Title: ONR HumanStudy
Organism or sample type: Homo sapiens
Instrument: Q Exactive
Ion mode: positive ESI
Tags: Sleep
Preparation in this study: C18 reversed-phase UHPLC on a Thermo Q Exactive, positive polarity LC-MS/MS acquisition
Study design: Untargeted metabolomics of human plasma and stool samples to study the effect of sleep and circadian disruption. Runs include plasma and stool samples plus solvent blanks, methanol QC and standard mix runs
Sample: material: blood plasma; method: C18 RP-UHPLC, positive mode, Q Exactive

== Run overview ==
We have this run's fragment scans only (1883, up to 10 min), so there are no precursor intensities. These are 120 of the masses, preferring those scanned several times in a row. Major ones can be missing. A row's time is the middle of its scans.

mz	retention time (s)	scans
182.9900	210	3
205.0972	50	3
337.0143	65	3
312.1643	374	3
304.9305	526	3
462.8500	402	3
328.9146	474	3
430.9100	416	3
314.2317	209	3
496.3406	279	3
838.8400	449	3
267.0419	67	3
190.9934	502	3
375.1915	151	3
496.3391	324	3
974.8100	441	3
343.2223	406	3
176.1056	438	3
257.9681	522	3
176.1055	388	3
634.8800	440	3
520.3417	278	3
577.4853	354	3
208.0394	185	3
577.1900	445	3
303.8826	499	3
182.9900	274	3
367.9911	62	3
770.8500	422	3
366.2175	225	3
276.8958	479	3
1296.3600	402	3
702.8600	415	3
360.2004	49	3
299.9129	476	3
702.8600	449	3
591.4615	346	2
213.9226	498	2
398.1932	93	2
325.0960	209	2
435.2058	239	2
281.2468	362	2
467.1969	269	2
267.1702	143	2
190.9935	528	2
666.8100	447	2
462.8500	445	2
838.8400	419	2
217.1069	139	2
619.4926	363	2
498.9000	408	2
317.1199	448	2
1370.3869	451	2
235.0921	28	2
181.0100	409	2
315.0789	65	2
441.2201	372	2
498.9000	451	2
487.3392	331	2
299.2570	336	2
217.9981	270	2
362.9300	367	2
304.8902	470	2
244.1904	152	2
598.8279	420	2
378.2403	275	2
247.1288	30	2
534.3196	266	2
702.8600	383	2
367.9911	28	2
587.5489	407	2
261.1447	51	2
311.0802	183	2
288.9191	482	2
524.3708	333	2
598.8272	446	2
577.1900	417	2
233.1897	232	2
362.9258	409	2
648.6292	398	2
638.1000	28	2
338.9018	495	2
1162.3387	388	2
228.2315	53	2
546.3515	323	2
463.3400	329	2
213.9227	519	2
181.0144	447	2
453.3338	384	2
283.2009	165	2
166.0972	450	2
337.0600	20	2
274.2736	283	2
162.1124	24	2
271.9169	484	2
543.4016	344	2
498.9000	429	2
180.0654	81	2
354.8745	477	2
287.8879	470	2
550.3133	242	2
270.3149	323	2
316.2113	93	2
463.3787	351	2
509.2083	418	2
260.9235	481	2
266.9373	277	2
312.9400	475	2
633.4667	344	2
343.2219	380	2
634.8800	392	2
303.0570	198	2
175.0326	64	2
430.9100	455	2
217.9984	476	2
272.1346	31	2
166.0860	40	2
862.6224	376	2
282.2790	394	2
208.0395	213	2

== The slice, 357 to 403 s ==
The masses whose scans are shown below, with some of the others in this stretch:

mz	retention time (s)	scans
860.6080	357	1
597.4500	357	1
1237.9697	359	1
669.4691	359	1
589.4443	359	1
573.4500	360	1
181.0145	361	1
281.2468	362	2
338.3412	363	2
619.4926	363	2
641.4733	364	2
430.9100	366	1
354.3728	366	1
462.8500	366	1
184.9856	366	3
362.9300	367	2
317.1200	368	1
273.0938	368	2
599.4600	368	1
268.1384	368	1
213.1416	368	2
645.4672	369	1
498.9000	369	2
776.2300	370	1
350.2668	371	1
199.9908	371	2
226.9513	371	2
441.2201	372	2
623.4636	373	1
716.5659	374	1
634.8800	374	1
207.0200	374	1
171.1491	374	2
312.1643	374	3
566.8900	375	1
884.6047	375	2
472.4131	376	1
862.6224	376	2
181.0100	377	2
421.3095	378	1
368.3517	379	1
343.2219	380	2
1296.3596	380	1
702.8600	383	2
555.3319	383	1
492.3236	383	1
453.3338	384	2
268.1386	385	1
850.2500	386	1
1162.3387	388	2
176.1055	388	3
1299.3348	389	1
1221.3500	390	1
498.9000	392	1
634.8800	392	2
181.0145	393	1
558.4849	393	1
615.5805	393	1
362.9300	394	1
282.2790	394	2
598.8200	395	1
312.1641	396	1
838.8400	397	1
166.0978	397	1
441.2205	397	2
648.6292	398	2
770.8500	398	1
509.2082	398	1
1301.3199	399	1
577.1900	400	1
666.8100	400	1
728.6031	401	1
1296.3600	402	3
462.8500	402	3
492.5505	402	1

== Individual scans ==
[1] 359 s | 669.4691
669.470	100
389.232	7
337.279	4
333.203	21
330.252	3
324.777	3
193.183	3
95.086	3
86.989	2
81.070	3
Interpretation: Fragments with one fitting formula: 95.086 C7H11+, 81.070 C6H9+.

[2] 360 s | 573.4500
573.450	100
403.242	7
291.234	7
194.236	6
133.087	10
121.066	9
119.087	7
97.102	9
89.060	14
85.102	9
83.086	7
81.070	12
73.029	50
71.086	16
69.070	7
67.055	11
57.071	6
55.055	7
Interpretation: Fragments with one fitting formula: 121.066 C8H9O+, 89.060 C4H9O2+, 85.102 C6H13+, 83.086 C6H11+, 81.070 C6H9+, 73.029 C3H5O2+, 71.086 C5H11+, 69.070 C5H9+, 67.055 C5H7+, 57.071 C4H9+, 55.055 C4H7+. Commonly read as 89.060 (polyethylene glycol unit), though other structures fit.

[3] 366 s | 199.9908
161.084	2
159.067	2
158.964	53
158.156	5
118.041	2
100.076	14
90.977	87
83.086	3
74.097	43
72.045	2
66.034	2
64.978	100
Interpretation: Likely inorganic or metal-containing ion.

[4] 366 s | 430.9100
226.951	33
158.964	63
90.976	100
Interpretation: Likely salt cluster ion.

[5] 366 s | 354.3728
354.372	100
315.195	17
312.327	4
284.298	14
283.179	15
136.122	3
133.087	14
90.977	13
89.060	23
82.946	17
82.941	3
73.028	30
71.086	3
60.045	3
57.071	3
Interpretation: Best ion formula, uncertain: C23H48NO+. This scan alone may not settle the call.

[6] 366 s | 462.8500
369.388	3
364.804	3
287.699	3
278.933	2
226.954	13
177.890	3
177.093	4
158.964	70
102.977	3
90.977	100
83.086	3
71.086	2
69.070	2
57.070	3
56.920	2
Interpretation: Likely salt cluster ion: C4H8O10Cl2Na6K+.

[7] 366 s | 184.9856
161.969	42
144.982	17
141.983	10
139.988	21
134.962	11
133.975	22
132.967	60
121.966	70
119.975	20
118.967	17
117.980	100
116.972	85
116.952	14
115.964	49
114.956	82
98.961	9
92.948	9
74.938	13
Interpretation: Likely inorganic or metal-containing ion.

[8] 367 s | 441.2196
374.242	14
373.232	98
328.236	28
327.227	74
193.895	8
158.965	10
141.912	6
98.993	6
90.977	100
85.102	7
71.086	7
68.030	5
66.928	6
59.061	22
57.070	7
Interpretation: Fragments with one fitting formula: 85.102 C6H13+, 71.086 C5H11+, 59.061 C2H7N2+, 57.070 C4H9+.

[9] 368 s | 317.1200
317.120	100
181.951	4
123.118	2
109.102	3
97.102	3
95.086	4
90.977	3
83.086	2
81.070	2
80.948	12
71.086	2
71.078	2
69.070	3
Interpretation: Best ion formula, uncertain: C12H22NaO8+. This ion alone may not settle the call.

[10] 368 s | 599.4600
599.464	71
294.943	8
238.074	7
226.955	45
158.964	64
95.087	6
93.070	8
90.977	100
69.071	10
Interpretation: Fragments with one fitting formula: 93.070 C7H9+, 69.071 C5H9+.

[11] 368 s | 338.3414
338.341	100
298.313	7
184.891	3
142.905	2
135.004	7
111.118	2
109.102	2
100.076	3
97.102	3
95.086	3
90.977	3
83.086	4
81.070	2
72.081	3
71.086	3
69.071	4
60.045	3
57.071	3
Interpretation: Best ion formula, uncertain: C22H44NO+.
Peak assignments:
- 57.071 C4H9+
- 60.045 C2H6NO+
- 69.071 C5H9+
- 71.086 C5H11+
- 72.081 C4H10N+
- 81.070 C6H9+
- 83.086 C6H11+
- 95.086 C7H11+
- 97.102 C7H13+
- 100.076 C5H10NO+
- 109.102 C8H13+
- 338.341 C22H44NO+ precursor

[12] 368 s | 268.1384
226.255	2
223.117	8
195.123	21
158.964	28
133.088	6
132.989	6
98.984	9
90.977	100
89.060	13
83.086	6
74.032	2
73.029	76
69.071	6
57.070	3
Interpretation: Best ion formula, uncertain: C10H22NO7+. This scan alone may not settle the call. Some main peaks are unassigned, so the spectrum may be mixed.

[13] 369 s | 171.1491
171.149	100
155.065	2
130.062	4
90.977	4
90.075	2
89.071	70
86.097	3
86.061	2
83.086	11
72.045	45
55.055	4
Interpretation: Ion C9H19N2O+, likely [M+H]+ of C9H18N2O; structure open.
Ranked candidates for C9H18N2O [M+H]+:
- 0.28 3-Cyclohexyl-1,1-dimethylurea, CN(C)C(=O)NC1CCCCC1
- 0.72 something else
Peak assignments:
- 55.055 C4H7+ (loss of C5H12N2O)
- 72.045 C3H6NO+ (loss of C6H13N)
- 83.086 C6H11+ (loss of C3H8N2O)
- 86.097 C5H12N+ (loss of C4H7NO)
- 89.071 C3H9N2O+ (loss of C6H10)
- 171.149 C9H19N2O+ precursor

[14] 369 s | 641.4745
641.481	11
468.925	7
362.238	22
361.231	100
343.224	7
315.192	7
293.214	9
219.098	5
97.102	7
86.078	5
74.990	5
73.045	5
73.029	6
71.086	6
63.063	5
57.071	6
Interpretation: Best ion formula, uncertain: C38H66NaO6+. This ion alone may not settle the call. Some main peaks are unassigned, so the spectrum may be mixed.

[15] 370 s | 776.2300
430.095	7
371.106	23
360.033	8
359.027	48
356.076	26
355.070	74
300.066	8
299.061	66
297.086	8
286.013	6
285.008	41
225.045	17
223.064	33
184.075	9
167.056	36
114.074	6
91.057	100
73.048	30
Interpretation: Likely siloxane background ion.

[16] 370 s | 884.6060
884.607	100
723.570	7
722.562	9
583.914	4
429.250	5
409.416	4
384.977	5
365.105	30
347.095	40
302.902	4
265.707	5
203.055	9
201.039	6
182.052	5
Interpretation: Lipid Hex2Cer 34:1;O2 (C46H87NO13, [M+Na]+); chains and positions are not fixed.
Peak assignments:
- 201.039 C8H9O6+
- 203.055 C8H11O6+
- 365.105 C12H22NaO11+
- 429.250 C22H37O8+
- 723.570 C41H80NaO8+ (loss of C5H7NO5)
- 884.607 C46H87NNaO13+ precursor

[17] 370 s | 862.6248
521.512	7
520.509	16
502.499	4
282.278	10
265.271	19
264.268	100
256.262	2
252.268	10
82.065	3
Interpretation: Appears at about the same time as scan 16, and together they fit one molecule, C46H87NO13, as [M+Na]+ there and [M+H]+ here. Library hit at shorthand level: Hex2Cer 18:1;O2/16:0 | C46H87NO13 | [M+H]+.
Peak assignments:
- 82.065 C5H8N+
- 252.268 C17H34N+
- 256.262 C16H34NO+
- 264.268 C18H34N+
- 282.278 C18H36NO+
- 502.499 C34H64NO+
- 520.509 C34H66NO2+

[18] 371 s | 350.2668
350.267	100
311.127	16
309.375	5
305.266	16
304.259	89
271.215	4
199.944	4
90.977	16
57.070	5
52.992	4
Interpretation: Best ion formula, uncertain: C21H36NO3+. This scan alone may not settle the call.

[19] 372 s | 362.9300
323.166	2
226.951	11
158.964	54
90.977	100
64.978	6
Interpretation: Likely salt cluster ion.

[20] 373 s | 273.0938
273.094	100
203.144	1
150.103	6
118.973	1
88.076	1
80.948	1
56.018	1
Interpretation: Best ion formula, uncertain: C10H18NaO7+. This ion alone may not settle the call.

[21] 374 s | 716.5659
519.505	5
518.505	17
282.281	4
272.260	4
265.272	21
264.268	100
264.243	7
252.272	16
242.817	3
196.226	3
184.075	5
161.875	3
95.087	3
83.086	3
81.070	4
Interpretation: Ion C40H78NO9+, likely [M+H]+ of C40H77NO9; structure open. Class: Sphingolipids. This scan alone may not settle the call.
Peak assignments:
- 264.268 C18H34N+

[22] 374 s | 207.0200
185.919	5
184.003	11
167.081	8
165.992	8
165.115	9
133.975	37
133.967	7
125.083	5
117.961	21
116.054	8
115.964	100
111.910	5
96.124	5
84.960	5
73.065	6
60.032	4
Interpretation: Likely inorganic or metal-containing ion. This scan alone may not settle the call.

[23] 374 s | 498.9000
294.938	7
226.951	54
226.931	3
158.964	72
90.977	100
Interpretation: Likely salt cluster ion.

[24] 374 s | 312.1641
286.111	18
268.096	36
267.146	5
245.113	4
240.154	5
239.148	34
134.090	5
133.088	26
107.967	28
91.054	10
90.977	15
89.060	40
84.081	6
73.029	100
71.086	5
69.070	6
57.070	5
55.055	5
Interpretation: Best ion formula, uncertain: C12H26NO8+.
Peak assignments:
- 55.055 C4H7+
- 57.070 C4H9+
- 69.070 C5H9+
- 71.086 C5H11+
- 73.029 C3H5O2+
- 89.060 C4H9O2+
- 91.054 C7H7+
- 239.148 C10H23O6+ (loss of C2H3NO2)

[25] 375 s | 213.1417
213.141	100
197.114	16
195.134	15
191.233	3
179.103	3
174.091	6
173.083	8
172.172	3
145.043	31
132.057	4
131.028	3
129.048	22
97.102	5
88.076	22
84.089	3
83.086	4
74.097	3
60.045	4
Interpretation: Fragments with one fitting formula: 97.102 C7H13+, 83.086 C6H11+, 74.097 C4H12N+.

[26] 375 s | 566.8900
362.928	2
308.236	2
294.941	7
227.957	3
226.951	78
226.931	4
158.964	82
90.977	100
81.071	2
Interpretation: Likely salt cluster ion.

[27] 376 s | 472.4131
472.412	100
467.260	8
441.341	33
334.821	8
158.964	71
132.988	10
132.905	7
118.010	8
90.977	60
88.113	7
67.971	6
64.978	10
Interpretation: The ion is C29H55NNaO2+. This ion alone may not settle the call. Some main peaks are unassigned, so the spectrum may be mixed.

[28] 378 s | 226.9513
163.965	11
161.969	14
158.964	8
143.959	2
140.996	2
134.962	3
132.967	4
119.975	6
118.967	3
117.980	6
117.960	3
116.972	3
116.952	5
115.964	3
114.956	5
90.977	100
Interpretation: Likely salt cluster ion.

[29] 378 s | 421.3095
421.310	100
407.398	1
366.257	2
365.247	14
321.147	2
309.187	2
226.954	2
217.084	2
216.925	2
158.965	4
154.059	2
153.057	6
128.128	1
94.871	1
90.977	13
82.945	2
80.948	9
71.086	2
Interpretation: Neutral losses: C4H8 to 365.247. Fragments with one fitting formula: 71.086 C5H11+.

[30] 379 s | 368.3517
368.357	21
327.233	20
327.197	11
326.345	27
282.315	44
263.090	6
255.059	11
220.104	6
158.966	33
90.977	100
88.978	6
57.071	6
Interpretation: The ion is C23H46NO2+. This scan alone may not settle the call. Some main peaks are unassigned, so the spectrum may be mixed.

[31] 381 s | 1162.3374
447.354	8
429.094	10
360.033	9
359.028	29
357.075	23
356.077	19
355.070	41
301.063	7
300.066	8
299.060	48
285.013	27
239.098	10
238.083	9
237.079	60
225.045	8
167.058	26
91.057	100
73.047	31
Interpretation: Likely siloxane background ion.

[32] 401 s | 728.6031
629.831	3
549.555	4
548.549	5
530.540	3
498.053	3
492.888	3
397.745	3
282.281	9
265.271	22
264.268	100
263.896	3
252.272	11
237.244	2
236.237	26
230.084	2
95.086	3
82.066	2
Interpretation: Level 3: HexCer 18:1;O2/18:0 | C42H81NO8 | [M+H]+.
Peak assignments:
- 236.237 C16H30N+
- 264.268 C18H34N+

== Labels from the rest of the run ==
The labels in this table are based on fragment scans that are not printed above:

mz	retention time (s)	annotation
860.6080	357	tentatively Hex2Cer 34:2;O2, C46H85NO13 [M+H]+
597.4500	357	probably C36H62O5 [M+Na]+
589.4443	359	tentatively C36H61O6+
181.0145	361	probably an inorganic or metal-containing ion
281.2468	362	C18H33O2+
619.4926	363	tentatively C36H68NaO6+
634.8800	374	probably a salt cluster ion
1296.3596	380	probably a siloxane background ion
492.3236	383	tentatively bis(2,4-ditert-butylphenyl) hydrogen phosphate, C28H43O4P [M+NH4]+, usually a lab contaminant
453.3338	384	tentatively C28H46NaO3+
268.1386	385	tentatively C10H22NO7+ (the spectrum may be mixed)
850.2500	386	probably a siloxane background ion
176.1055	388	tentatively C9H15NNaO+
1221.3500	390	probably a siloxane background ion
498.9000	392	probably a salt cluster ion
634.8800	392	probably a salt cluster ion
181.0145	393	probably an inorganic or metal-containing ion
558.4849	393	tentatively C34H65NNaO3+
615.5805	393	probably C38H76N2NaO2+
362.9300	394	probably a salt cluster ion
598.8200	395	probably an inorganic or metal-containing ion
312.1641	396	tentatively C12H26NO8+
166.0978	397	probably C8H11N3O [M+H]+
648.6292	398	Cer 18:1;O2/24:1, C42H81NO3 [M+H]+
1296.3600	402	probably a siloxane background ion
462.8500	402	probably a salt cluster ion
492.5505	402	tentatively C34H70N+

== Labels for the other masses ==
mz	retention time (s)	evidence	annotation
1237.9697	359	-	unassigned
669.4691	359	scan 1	unassigned
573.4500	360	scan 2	unassigned
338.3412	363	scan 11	tentatively C22H44NO+
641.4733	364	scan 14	tentatively C38H66NaO6+ (the spectrum may be mixed)
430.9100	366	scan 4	probably a salt cluster ion
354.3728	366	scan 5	tentatively C23H48NO+
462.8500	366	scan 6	probably a salt cluster ion
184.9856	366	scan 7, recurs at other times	probably an inorganic or metal-containing ion (perhaps background, or a peak's tail)
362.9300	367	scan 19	probably a salt cluster ion
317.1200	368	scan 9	tentatively C12H22NaO8+
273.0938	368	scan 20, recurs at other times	tentatively C10H18NaO7+ (perhaps background, or a peak's tail)
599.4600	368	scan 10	unassigned
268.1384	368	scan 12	tentatively C10H22NO7+ (the spectrum may be mixed)
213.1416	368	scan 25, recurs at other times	unassigned (perhaps background, or a peak's tail)
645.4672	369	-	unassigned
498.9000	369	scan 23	probably a salt cluster ion
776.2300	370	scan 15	probably a siloxane background ion
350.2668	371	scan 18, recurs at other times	tentatively C21H36NO3+ (perhaps background, or a peak's tail)
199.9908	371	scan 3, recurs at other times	probably an inorganic or metal-containing ion (perhaps background, or a peak's tail)
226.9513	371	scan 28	probably a salt cluster ion
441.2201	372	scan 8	unassigned
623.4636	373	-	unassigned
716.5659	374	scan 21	probably C40H77NO9 [M+H]+
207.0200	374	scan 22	probably an inorganic or metal-containing ion
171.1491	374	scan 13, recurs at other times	probably C9H18N2O [M+H]+ (perhaps background, or a peak's tail)
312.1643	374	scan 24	tentatively C12H26NO8+
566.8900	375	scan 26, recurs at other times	probably a salt cluster ion (perhaps background, or a peak's tail)
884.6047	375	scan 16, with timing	probably [M+Na]+ of the molecule that gives 862.6224 (putatively Hex2Cer 18:1;O2/16:0)
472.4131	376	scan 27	probably C29H55NNaO2+ (the spectrum may be mixed)
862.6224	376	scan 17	putatively Hex2Cer 18:1;O2/16:0, C46H87NO13 [M+H]+
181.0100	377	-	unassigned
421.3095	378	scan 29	unassigned
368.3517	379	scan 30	probably C23H46NO2+ (the spectrum may be mixed)
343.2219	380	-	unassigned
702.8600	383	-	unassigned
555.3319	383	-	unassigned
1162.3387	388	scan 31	probably a siloxane background ion
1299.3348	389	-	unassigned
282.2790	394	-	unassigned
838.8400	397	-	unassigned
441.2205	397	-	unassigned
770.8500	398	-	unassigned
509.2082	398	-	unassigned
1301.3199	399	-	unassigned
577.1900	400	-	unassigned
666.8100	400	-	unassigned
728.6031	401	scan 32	HexCer 18:1;O2/18:0, C42H81NO8 [M+H]+

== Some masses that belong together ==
- At 376 s, 2 masses probably come from one molecule, putatively Hex2Cer 18:1;O2/16:0 (C46H87NO13): 862.6224 [M+H]+ and 884.6047 [M+Na]+.